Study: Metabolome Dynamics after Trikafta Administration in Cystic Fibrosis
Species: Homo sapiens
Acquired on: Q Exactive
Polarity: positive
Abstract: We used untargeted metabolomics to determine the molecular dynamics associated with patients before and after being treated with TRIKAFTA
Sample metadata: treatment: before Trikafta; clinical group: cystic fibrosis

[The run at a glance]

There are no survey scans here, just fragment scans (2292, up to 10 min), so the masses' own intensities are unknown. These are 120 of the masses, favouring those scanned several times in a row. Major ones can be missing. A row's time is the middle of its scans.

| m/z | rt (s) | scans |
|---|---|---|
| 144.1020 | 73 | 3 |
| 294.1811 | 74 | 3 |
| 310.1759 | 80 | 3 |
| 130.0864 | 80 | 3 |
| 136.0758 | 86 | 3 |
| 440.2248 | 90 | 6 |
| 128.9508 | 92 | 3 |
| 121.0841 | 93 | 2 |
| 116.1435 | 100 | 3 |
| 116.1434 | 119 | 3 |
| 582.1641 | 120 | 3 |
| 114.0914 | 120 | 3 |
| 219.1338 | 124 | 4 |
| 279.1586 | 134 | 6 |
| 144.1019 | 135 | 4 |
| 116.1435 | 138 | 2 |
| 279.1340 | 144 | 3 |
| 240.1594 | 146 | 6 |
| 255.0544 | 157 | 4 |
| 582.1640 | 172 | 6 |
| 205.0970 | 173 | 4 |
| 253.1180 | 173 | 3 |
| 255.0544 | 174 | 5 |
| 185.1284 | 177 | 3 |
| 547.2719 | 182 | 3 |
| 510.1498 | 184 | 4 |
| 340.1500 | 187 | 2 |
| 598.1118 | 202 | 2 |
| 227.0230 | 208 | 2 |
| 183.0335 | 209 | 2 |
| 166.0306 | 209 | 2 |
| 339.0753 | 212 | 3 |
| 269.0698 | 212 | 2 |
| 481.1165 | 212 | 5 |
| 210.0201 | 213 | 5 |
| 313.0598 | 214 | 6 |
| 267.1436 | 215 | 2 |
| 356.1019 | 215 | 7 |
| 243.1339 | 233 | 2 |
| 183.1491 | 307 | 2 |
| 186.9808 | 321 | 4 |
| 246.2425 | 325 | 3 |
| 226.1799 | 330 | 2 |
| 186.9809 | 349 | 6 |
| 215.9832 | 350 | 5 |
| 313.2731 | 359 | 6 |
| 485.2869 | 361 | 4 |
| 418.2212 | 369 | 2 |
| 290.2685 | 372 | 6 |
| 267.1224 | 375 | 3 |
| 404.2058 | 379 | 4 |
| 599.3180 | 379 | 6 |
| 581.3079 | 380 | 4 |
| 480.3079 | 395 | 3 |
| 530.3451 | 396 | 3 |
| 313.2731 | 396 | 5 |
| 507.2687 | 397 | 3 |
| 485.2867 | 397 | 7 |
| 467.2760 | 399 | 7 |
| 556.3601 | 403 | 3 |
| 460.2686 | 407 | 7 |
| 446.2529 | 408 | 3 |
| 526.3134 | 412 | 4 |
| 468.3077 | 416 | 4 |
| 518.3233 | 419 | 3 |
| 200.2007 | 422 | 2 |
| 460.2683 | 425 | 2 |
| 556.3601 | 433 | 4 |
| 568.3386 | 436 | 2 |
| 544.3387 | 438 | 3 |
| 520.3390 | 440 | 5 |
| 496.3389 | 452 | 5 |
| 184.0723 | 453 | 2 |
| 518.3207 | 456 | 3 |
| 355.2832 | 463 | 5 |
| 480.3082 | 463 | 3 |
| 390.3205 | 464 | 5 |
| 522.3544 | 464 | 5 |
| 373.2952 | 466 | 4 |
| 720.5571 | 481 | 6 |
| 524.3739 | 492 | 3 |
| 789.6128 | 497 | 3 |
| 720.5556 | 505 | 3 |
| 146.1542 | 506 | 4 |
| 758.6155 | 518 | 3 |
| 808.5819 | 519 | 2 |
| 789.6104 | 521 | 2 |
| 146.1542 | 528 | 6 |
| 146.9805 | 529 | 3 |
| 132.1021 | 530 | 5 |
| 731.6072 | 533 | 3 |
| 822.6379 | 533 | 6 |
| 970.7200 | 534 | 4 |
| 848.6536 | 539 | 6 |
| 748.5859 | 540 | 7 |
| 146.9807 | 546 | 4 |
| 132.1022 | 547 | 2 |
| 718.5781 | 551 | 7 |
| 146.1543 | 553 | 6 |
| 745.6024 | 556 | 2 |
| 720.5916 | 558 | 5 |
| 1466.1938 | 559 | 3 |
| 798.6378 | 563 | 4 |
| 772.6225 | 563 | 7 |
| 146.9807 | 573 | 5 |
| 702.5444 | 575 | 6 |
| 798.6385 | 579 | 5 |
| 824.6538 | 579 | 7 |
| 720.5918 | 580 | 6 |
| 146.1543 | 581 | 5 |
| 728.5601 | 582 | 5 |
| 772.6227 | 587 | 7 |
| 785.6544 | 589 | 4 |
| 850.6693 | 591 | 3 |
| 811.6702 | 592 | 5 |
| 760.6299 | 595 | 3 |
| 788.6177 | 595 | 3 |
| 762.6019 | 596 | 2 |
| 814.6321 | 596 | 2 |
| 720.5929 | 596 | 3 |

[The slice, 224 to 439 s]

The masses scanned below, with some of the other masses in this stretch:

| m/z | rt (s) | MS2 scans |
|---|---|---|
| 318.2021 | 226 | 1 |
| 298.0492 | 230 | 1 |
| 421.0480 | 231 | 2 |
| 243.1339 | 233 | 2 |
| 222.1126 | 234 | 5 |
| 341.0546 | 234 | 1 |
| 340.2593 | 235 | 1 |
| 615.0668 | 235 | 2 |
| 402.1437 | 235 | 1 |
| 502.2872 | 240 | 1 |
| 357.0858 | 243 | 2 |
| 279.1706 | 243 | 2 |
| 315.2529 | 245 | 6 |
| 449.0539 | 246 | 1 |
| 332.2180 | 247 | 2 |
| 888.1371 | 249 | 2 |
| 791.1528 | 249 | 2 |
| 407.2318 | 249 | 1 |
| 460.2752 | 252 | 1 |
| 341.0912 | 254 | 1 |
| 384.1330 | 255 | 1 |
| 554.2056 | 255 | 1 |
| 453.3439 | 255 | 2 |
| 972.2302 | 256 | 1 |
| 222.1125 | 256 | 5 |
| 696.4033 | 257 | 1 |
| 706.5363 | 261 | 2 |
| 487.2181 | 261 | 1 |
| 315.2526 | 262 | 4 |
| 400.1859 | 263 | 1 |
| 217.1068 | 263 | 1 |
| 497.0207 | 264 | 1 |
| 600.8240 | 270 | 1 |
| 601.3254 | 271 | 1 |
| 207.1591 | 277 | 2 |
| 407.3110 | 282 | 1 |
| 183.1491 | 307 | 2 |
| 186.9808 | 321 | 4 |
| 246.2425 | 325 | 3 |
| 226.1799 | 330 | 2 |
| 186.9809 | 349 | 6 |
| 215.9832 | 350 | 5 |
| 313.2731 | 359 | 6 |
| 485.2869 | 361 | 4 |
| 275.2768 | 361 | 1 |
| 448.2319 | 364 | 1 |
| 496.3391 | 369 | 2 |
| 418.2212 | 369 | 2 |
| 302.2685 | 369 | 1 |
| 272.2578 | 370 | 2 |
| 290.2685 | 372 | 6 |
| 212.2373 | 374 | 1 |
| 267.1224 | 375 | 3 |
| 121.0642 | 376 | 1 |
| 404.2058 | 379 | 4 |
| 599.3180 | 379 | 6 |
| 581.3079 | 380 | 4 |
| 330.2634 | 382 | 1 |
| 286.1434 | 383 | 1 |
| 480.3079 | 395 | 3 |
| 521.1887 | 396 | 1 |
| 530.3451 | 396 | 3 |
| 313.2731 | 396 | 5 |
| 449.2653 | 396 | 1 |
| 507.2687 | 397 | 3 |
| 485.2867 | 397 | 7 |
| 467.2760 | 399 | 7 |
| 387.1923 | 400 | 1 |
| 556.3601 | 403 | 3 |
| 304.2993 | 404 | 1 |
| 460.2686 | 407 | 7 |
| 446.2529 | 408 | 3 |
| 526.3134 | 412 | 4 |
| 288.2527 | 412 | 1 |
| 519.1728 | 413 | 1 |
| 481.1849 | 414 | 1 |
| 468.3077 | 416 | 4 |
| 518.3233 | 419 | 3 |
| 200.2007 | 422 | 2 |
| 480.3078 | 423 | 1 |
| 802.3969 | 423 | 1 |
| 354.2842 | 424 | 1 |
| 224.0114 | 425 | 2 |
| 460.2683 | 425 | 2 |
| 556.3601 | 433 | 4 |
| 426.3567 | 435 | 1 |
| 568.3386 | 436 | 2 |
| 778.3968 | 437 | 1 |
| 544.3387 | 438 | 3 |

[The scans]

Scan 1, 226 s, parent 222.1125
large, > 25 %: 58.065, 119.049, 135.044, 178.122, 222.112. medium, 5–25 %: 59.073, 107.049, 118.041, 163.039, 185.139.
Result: Ion formula C12H16NO3+; adduct and structure open. (p = 1.00).
Fragment ions:
58.065 C3H8N+ loss of C9H8O3
107.049 C7H7O+ loss of C5H9NO2
118.041 C8H6O+•
119.049 C8H7O+ loss of C4H9NO2
135.044 C8H7O2+ loss of C4H9NO
163.039 C9H7O3+ loss of C3H9N
178.122 C11H16NO+ loss of CO2
222.112 C12H16NO3+ (precursor)

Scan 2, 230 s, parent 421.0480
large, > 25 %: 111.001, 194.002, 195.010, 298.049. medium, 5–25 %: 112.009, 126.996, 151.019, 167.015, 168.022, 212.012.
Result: Formula candidates: C13H17N4O8S2+, score 0.24.

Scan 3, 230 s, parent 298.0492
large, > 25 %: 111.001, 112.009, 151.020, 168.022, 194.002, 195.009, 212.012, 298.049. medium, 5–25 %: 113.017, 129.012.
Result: Formula candidates: C11H12N3O5S+, score 0.68. If right, neutral C11H11N3O5S, [M+H]+. Assuming C11H12N3O5S+: assigned ions: 212.012 C7H6N3O3S+, 194.002 C7H4N3O2S+, 168.022 C6H6N3OS+, 129.012 C4H5N2OS+, 113.017 C4H5N2S+, 111.001 C4H3N2S+.

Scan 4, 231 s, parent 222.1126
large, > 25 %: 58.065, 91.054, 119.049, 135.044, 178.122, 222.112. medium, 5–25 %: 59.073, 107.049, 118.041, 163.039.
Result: Ion formula C12H16NO3+; adduct and structure open. (p = 1.00).
Fragment ions:
58.065 C3H8N+ loss of C9H8O3
91.054 C7H7+ loss of C5H9NO3
107.049 C7H7O+ loss of C5H9NO2
118.041 C8H6O+•
119.049 C8H7O+ loss of C4H9NO2
135.044 C8H7O2+ loss of C4H9NO
163.039 C9H7O3+ loss of C3H9N
178.122 C11H16NO+ loss of CO2
222.112 C12H16NO3+ (precursor)

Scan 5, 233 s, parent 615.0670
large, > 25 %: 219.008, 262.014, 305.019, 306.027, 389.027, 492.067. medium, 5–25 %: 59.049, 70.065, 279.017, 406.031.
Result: Fragments with one fitting formula: 70.065 C4H8N+, 59.049 C3H7O+.

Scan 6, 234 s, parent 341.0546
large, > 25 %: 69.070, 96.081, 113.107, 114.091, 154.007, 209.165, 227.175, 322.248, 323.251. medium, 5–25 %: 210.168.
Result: Fragments with one fitting formula: 113.107 C6H13N2+, 96.081 C6H10N+, 69.070 C5H9+.

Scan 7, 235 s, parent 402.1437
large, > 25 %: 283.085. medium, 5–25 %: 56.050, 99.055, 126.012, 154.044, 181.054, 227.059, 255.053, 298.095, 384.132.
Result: Formula candidates: C15H24N5O6S+, score 0.12. Fragments with one fitting formula: 99.055 C4H7N2O+, 56.050 C3H6N+.

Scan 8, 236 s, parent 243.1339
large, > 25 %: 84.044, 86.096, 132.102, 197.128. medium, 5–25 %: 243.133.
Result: Ion C11H19N2O4+, likely [M+H]+ of C11H18N2O4; structure open. (p = 0.83). Class: Carboxylic acids and derivatives.
Fragment ions:
84.044 C4H6NO+ loss of C7H13NO3
86.096 C5H12N+ loss of C6H7NO4
132.102 C6H14NO2+ loss of C5H5NO2
197.128 C10H17N2O2+ loss of CH2O2
243.133 C11H19N2O4+ (precursor)
Structure candidates for C11H18N2O4 [M+H]+, most likely first:
0.04 3-(5-butan-2-yl-3,6-dioxopiperazin-2-yl)propanoic acid, CCC(C)C1NC(=O)C(CCC(=O)O)NC1=O
0.04 PyroglutamylIsoleucine, CCC(C)C(NC(=O)C1CCC(=O)N1)C(=O)O
0.04 Pyroglutamylleucine, CC(C)CC(NC(=O)C1CCC(=O)N1)C(=O)O
0.88 not listed

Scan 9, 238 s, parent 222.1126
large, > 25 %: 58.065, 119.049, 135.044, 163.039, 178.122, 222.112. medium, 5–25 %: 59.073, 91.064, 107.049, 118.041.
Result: Ion formula C12H16NO3+; adduct and structure open. (p = 1.00).
Fragment ions:
58.065 C3H8N+ loss of C9H8O3
107.049 C7H7O+ loss of C5H9NO2
118.041 C8H6O+•
119.049 C8H7O+ loss of C4H9NO2
135.044 C8H7O2+ loss of C4H9NO
163.039 C9H7O3+ loss of C3H9N
178.122 C11H16NO+ loss of CO2
222.112 C12H16NO3+ (precursor)

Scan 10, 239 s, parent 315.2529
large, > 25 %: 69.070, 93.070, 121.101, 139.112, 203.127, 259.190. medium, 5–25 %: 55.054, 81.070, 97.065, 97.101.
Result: C18H34O4, seen as [M+H]+. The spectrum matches Dibutyl sebacate, CCCCOC(=O)CCCCCCCCC(=O)OCCCC (MSI level 2). Belongs to Fatty Acyls.
Fragment ions:
55.054 C4H7+
69.070 C5H9+
81.070 C6H9+
93.070 C7H9+
97.065 C6H9O+
97.101 C7H13+
121.101 C9H13+
139.112 C9H15O+ loss of C9H20O3
203.127 C10H19O4+ loss of C8H16
259.190 C14H27O4+ from *OC(=O)CCCCCCCCC(=O)OCCCC

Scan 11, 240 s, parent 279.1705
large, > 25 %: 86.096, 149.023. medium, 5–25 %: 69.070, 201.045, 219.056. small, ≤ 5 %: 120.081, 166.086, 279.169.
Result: Ion C15H23N2O3+, likely [M+H]+ of C15H22N2O3; structure open. (p = 0.97). Class: Carboxylic acids and derivatives.
Fragment ions:
69.070 C5H9+
86.096 C5H12N+ loss of C10H11NO3
120.081 C8H10N+ loss of C7H13NO3
149.023 C8H5O3+ loss of C7H18N2
166.086 C9H12NO2+ loss of C6H11NO
279.169 C15H23N2O3+ (precursor)
Structure candidates for C15H22N2O3 [M+H]+, most likely first:
0.17 H-Ile-Phe, CCC(C)C(N)C(=O)NC(Cc1ccccc1)C(=O)O
0.06 H-Leu-Phe-OH, CC(C)CC(N)C(=O)NC(Cc1ccccc1)C(=O)O
0.77 not listed

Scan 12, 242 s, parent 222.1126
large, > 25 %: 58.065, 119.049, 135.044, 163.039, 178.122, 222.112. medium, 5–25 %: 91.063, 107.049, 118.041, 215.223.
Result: Ion formula C12H16NO3+; adduct and structure open. (p = 1.00).
Fragment ions:
58.065 C3H8N+ loss of C9H8O3
107.049 C7H7O+ loss of C5H9NO2
118.041 C8H6O+•
119.049 C8H7O+ loss of C4H9NO2
135.044 C8H7O2+ loss of C4H9NO
163.039 C9H7O3+ loss of C3H9N
178.122 C11H16NO+ loss of CO2
222.112 C12H16NO3+ (precursor)

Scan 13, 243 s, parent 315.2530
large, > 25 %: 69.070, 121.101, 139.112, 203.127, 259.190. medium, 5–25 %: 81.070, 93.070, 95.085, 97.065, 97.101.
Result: C18H34O4, seen as [M+H]+. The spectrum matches Dibutyl sebacate, CCCCOC(=O)CCCCCCCCC(=O)OCCCC (MSI level 2). (Lipids and lipid-like molecules > Fatty Acyls).
Fragment ions:
69.070 C5H9+
81.070 C6H9+
93.070 C7H9+
95.085 C7H11+
97.065 C6H9O+
97.101 C7H13+
121.101 C9H13+
139.112 C9H15O+ loss of C9H20O3
203.127 C10H19O4+ loss of C8H16
259.190 C14H27O4+ from *OC(=O)CCCCCCCCC(=O)OCCCC

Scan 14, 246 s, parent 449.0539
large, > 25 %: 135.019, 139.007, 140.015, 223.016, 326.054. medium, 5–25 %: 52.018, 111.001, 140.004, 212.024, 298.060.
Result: Fragments with one fitting formula: 52.018 C3H2N+.

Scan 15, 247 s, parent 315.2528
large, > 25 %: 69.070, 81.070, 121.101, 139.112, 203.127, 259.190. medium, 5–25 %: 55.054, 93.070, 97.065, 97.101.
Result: [M+H]+ of Dibutyl sebacate (C18H34O4); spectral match. CCCCOC(=O)CCCCCCCCC(=O)OCCCC. Compound class: Fatty Acyls.
Fragment ions:
55.054 C4H7+
69.070 C5H9+
81.070 C6H9+
93.070 C7H9+
97.065 C6H9O+
97.101 C7H13+
121.101 C9H13+
139.112 C9H15O+ loss of C9H20O3
203.127 C10H19O4+ loss of C8H16
259.190 C14H27O4+ from *OC(=O)CCCCCCCCC(=O)OCCCC

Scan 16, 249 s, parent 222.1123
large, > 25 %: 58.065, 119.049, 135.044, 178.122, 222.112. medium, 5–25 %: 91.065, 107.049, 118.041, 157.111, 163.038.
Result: Ion formula C12H16NO3+; adduct and structure open. (p = 1.00).
Fragment ions:
58.065 C3H8N+ loss of C9H8O3
107.049 C7H7O+ loss of C5H9NO2
118.041 C8H6O+•
119.049 C8H7O+ loss of C4H9NO2
135.044 C8H7O2+ loss of C4H9NO
163.038 C9H7O3+ loss of C3H9N
178.122 C11H16NO+ loss of CO2
222.112 C12H16NO3+ (precursor)

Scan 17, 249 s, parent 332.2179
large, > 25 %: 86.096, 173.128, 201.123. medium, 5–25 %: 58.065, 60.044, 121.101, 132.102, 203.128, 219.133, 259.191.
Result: Ion C15H30N3O5+, likely [M+H]+ of C15H29N3O5; structure open. (p = 0.93).
Fragment ions:
58.065 C3H8N+
60.044 C2H6NO+
86.096 C5H12N+
121.101 C9H13+
132.102 C6H14NO2+
173.128 C8H17N2O2+ loss of C7H13NO3
201.123 C9H17N2O3+ loss of C6H13NO2
203.128 C10H19O4+ loss of C5H11N3O
219.133 C9H19N2O4+ loss of C6H11NO
259.191 C14H27O4+ loss of CH3N3O

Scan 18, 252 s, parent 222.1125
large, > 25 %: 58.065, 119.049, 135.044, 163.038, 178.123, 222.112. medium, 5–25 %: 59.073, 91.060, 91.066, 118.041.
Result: Ion formula C12H16NO3+; adduct and structure open. (p = 1.00).
Fragment ions:
58.065 C3H8N+ loss of C9H8O3
118.041 C8H6O+•
119.049 C8H7O+ loss of C4H9NO2
135.044 C8H7O2+ loss of C4H9NO
163.038 C9H7O3+ loss of C3H9N
178.123 C11H16NO+ loss of CO2
222.112 C12H16NO3+ (precursor)

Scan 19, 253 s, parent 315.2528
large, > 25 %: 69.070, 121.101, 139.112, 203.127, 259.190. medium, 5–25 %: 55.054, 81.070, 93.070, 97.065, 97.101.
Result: Level 2: Dibutyl sebacate | C18H34O4 | [M+H]+ | CCCCOC(=O)CCCCCCCCC(=O)OCCCC. (Lipids and lipid-like molecules / Fatty Acyls).
Fragment ions:
55.054 C4H7+
69.070 C5H9+
81.070 C6H9+
93.070 C7H9+
97.065 C6H9O+
97.101 C7H13+
121.101 C9H13+
139.112 C9H15O+ loss of C9H20O3
203.127 C10H19O4+ loss of C8H16
259.190 C14H27O4+ from *OC(=O)CCCCCCCCC(=O)OCCCC

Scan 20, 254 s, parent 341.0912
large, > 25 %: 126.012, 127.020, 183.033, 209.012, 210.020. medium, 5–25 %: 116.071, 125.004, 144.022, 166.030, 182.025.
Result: Formula candidates: C13H17N4O5S+, score 0.34. Fragments with one fitting formula: 116.071 C5H10NO2+.

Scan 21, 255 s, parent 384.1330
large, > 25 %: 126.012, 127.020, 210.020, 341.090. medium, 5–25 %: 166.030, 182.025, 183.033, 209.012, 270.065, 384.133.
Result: Unknown.

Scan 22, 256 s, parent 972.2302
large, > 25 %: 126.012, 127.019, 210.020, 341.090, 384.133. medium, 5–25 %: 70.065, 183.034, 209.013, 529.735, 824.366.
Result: Fragments with one fitting formula: 70.065 C4H8N+.

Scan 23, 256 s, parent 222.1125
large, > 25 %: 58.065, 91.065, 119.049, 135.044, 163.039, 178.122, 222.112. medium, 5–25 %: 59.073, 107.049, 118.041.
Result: Ion formula C12H16NO3+; adduct and structure open. (p = 1.00).
Fragment ions:
58.065 C3H8N+ loss of C9H8O3
107.049 C7H7O+ loss of C5H9NO2
118.041 C8H6O+•
119.049 C8H7O+ loss of C4H9NO2
135.044 C8H7O2+ loss of C4H9NO
163.039 C9H7O3+ loss of C3H9N
178.122 C11H16NO+ loss of CO2
222.112 C12H16NO3+ (precursor)

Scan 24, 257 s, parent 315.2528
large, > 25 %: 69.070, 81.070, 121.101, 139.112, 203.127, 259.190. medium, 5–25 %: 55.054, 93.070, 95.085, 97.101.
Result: Dibutyl sebacate, C18H34O4, [M+H]+, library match (level 2). SMILES CCCCOC(=O)CCCCCCCCC(=O)OCCCC. Class: Lipids and lipid-like molecules > Fatty Acyls.
Fragment ions:
55.054 C4H7+
69.070 C5H9+
81.070 C6H9+
93.070 C7H9+
95.085 C7H11+
97.101 C7H13+
121.101 C9H13+
139.112 C9H15O+ loss of C9H20O3
203.127 C10H19O4+ loss of C8H16
259.190 C14H27O4+ from *OC(=O)CCCCCCCCC(=O)OCCCC

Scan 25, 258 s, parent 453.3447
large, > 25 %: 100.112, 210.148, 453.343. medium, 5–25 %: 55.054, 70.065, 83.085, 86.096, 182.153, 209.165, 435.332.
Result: Ion formula C24H45N4O4+; adduct and structure open. (p = 0.99). Class: Lactams.
Fragment ions:
55.054 C4H7+
70.065 C4H8N+
83.085 C6H11+
86.096 C5H12N+
100.112 C6H14N+
182.153 C11H20NO+
209.165 C12H21N2O+
210.148 C12H20NO2+
435.332 C24H43N4O3+ loss of H2O
453.343 C24H45N4O4+ (precursor)

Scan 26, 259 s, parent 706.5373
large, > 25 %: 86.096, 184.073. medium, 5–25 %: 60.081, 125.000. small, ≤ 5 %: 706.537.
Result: PC 30:0, C38H76NO8P, [M+H]+; phosphatidylcholine by its class-specific fragments.
Fragment ions:
60.081 C3H10N+
86.096 C5H12N+
125.000 C2H6O4P+
184.073 C5H15NO4P+
706.537 C38H77NO8P+ (precursor)

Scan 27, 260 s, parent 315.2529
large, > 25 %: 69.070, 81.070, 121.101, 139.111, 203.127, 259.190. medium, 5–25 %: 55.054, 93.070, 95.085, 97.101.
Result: [M+H]+ of Dibutyl sebacate (C18H34O4); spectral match. CCCCOC(=O)CCCCCCCCC(=O)OCCCC. (Fatty Acyls).
Fragment ions:
55.054 C4H7+
69.070 C5H9+
81.070 C6H9+
93.070 C7H9+
95.085 C7H11+
97.101 C7H13+
121.101 C9H13+
139.111 C9H15O+ loss of C9H20O3
203.127 C10H19O4+ loss of C8H16
259.190 C14H27O4+ from *OC(=O)CCCCCCCCC(=O)OCCCC

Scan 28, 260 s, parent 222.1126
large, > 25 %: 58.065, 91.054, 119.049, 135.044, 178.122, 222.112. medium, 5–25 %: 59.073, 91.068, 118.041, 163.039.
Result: Ion formula C12H16NO3+; adduct and structure open. (p = 1.00).
Fragment ions:
58.065 C3H8N+ loss of C9H8O3
91.054 C7H7+ loss of C5H9NO3
118.041 C8H6O+•
119.049 C8H7O+ loss of C4H9NO2
135.044 C8H7O2+ loss of C4H9NO
163.039 C9H7O3+ loss of C3H9N
178.122 C11H16NO+ loss of CO2
222.112 C12H16NO3+ (precursor)

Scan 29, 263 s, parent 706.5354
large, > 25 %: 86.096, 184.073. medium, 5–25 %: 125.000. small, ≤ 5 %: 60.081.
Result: PC 30:0, C38H76NO8P, [M+H]+; phosphatidylcholine by its class-specific fragments.
Fragment ions:
60.081 C3H10N+
86.096 C5H12N+
125.000 C2H6O4P+
184.073 C5H15NO4P+

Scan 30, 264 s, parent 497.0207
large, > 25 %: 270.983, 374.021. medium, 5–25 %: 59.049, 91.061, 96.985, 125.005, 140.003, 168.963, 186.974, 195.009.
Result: Fragments with one fitting formula: 59.049 C3H7O+.

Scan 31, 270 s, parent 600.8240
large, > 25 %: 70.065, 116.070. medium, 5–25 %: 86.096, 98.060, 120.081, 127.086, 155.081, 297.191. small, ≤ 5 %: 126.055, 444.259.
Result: Fragments with one fitting formula: 120.081 C8H10N+, 116.070 C5H10NO2+, 86.096 C5H12N+, 70.065 C4H8N+.

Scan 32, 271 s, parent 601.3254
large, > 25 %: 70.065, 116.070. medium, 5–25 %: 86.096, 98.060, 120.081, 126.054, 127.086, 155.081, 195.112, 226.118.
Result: Fragments with one fitting formula: 120.081 C8H10N+, 116.070 C5H10NO2+, 86.096 C5H12N+, 70.065 C4H8N+.

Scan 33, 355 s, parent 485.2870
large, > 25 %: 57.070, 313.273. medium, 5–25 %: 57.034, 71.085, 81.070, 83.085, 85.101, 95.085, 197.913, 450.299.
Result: Tentatively the lipid LPG 16:0 (C22H45O9P, [M+H]+). (p = 0.65).
Fragment ions:
57.034 C3H5O+
57.070 C4H9+
71.085 C5H11+
81.070 C6H9+
83.085 C6H11+
85.101 C6H13+
95.085 C7H11+
313.273 C19H37O3+ loss of C3H9O6P

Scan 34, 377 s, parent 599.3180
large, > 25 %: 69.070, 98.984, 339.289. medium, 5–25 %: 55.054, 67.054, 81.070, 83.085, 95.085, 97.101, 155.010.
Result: [M+H]+ of LPI 18:1, C27H51O12P. (p = 0.96).
Fragment ions:
55.054 C4H7+
67.054 C5H7+
69.070 C5H9+
81.070 C6H9+
83.085 C6H11+
95.085 C7H11+
97.101 C7H13+
98.984 H4O4P+
155.010 C3H8O5P+
339.289 C21H39O3+

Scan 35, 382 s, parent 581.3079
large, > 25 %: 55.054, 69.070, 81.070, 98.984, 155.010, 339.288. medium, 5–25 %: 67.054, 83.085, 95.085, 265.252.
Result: Elutes with scan 34, and together they fit one molecule, C27H51O12P, as [M+H]+ there and [M+H-H2O]+ here. Tentatively the lipid LPI 18:1 (C27H51O12P, [M+H-H2O]+). (p = 0.53).
Fragment ions:
55.054 C4H7+
67.054 C5H7+
69.070 C5H9+
81.070 C6H9+
83.085 C6H11+
95.085 C7H11+
98.984 H4O4P+
155.010 C3H8O5P+
265.252 C18H33O+
339.288 C21H39O3+

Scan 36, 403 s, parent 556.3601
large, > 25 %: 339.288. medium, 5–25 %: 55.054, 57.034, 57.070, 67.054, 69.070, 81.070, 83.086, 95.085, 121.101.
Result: Probably LPG 20:1, C26H51O9P, as [M+NH4]+. (p = 0.75).
Fragment ions:
55.054 C4H7+
57.034 C3H5O+
57.070 C4H9+
67.054 C5H7+
69.070 C5H9+
81.070 C6H9+
83.086 C6H11+
95.085 C7H11+
121.101 C9H13+
339.288 C21H39O3+

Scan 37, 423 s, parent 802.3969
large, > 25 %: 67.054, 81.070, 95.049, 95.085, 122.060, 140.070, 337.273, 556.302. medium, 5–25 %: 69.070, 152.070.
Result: Fragments with one fitting formula: 95.085 C7H11+, 81.070 C6H9+, 69.070 C5H9+, 67.054 C5H7+.

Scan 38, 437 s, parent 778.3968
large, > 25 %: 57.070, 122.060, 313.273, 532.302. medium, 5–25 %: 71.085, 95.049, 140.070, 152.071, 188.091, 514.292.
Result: Fragments with one fitting formula: 71.085 C5H11+, 57.070 C4H9+.

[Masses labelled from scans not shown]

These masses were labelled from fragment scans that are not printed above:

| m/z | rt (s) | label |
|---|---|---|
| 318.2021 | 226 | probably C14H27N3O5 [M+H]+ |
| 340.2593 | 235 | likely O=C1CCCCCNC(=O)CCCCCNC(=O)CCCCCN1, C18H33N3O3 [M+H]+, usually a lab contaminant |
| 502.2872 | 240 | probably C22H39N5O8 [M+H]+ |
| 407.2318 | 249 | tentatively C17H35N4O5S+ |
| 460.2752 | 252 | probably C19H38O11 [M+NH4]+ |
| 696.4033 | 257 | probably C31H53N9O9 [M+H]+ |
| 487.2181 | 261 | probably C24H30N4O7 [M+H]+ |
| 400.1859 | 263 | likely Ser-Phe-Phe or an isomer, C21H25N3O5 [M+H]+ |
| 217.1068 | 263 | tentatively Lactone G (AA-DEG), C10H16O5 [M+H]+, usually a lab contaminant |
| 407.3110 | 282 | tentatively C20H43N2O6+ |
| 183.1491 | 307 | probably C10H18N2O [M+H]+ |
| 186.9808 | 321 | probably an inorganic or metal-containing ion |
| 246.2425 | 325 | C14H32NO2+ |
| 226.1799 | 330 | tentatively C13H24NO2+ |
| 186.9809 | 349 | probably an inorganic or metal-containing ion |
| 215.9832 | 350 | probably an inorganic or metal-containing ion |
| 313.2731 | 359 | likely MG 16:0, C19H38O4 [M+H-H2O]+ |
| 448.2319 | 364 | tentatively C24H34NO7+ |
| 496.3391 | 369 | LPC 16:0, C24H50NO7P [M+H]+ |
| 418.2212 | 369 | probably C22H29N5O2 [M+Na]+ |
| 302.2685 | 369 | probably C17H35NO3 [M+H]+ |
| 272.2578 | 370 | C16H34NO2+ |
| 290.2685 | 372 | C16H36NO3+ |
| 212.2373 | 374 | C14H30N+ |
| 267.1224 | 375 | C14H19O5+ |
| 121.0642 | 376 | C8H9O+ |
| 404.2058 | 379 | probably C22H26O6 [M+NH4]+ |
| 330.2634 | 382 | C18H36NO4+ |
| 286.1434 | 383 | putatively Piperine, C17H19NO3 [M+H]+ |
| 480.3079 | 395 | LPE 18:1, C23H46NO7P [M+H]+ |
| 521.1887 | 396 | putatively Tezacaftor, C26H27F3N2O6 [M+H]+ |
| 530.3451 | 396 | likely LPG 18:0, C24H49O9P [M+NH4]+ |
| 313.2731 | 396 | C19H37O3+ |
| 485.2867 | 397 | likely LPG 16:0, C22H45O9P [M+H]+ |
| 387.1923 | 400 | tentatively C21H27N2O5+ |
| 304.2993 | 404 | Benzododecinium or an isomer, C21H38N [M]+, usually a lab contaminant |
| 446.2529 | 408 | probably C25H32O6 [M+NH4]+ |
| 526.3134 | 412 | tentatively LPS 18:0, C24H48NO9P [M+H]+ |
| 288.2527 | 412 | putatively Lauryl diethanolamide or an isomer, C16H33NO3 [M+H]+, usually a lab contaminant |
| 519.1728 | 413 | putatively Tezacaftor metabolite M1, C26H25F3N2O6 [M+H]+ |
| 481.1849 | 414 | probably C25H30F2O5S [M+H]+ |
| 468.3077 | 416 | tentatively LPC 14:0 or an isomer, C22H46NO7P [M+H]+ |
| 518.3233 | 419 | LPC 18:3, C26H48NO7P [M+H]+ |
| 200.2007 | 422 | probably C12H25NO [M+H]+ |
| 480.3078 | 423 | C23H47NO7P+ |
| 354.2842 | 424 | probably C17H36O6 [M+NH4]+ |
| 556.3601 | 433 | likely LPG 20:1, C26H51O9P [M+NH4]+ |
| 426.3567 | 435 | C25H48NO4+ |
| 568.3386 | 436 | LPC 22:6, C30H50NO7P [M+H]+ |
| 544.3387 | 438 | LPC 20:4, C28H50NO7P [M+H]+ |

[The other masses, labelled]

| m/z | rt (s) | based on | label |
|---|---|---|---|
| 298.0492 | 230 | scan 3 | no label |
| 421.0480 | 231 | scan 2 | no label |
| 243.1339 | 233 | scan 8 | probably C11H18N2O4 [M+H]+ |
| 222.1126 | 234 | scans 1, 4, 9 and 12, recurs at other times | C12H16NO3+ (perhaps background, or a peak's tail) |
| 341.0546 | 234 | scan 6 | no label |
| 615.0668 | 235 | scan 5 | no label |
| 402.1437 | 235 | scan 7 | no label |
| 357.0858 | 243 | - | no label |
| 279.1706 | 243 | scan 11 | probably C15H22N2O3 [M+H]+ |
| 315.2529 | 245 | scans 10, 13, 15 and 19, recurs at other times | putatively Dibutyl sebacate, C18H34O4 [M+H]+, usually a lab contaminant (perhaps background, or a peak's tail) |
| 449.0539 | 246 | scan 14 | no label |
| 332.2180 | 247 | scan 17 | probably C15H29N3O5 [M+H]+ |
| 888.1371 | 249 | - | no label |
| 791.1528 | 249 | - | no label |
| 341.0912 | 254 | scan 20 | no label |
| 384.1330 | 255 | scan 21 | no label |
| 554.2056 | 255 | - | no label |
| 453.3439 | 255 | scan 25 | C24H45N4O4+ |
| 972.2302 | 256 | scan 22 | no label |
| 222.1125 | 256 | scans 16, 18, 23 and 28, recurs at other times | C12H16NO3+ (perhaps background, or a peak's tail) |
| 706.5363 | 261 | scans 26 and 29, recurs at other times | PC 30:0, C38H76NO8P [M+H]+ (perhaps background, or a peak's tail) |
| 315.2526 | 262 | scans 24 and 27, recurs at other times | putatively Dibutyl sebacate, C18H34O4 [M+H]+, usually a lab contaminant (perhaps background, or a peak's tail) |
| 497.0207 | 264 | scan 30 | no label |
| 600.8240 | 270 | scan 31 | no label |
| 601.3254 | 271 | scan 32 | no label |
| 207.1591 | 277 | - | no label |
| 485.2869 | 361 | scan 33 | tentatively LPG 16:0, C22H45O9P [M+H]+ |
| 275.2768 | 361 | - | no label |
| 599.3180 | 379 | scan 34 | LPI 18:1, C27H51O12P [M+H]+ |
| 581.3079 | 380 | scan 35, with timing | probably [M+H-H2O]+ of the molecule that gives 599.3180 (LPI 18:1) |
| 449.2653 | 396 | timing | probably [M+H-2H2O]+ of the molecule that gives 485.2867 (likely LPG 16:0) |
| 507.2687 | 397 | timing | probably [M+Na]+ of the molecule that gives 485.2867 (likely LPG 16:0) |
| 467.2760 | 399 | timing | probably [M+H-H2O]+ of the molecule that gives 485.2867 (likely LPG 16:0) |
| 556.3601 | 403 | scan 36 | likely LPG 20:1, C26H51O9P [M+NH4]+ |
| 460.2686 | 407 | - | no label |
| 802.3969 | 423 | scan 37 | no label |
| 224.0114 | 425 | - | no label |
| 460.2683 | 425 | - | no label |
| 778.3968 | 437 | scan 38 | no label |

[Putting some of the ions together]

- At 379 s, 2 masses probably come from one molecule, LPI 18:1 (C27H51O12P): 599.3180 [M+H]+ and 581.3079 [M+H-H2O]+.
- At 397 s, 4 masses probably come from one molecule, likely LPG 16:0 (C22H45O9P): 485.2867 [M+H]+, 507.2687 [M+Na]+, 467.2760 [M+H-H2O]+ and 449.2653 [M+H-2H2O]+.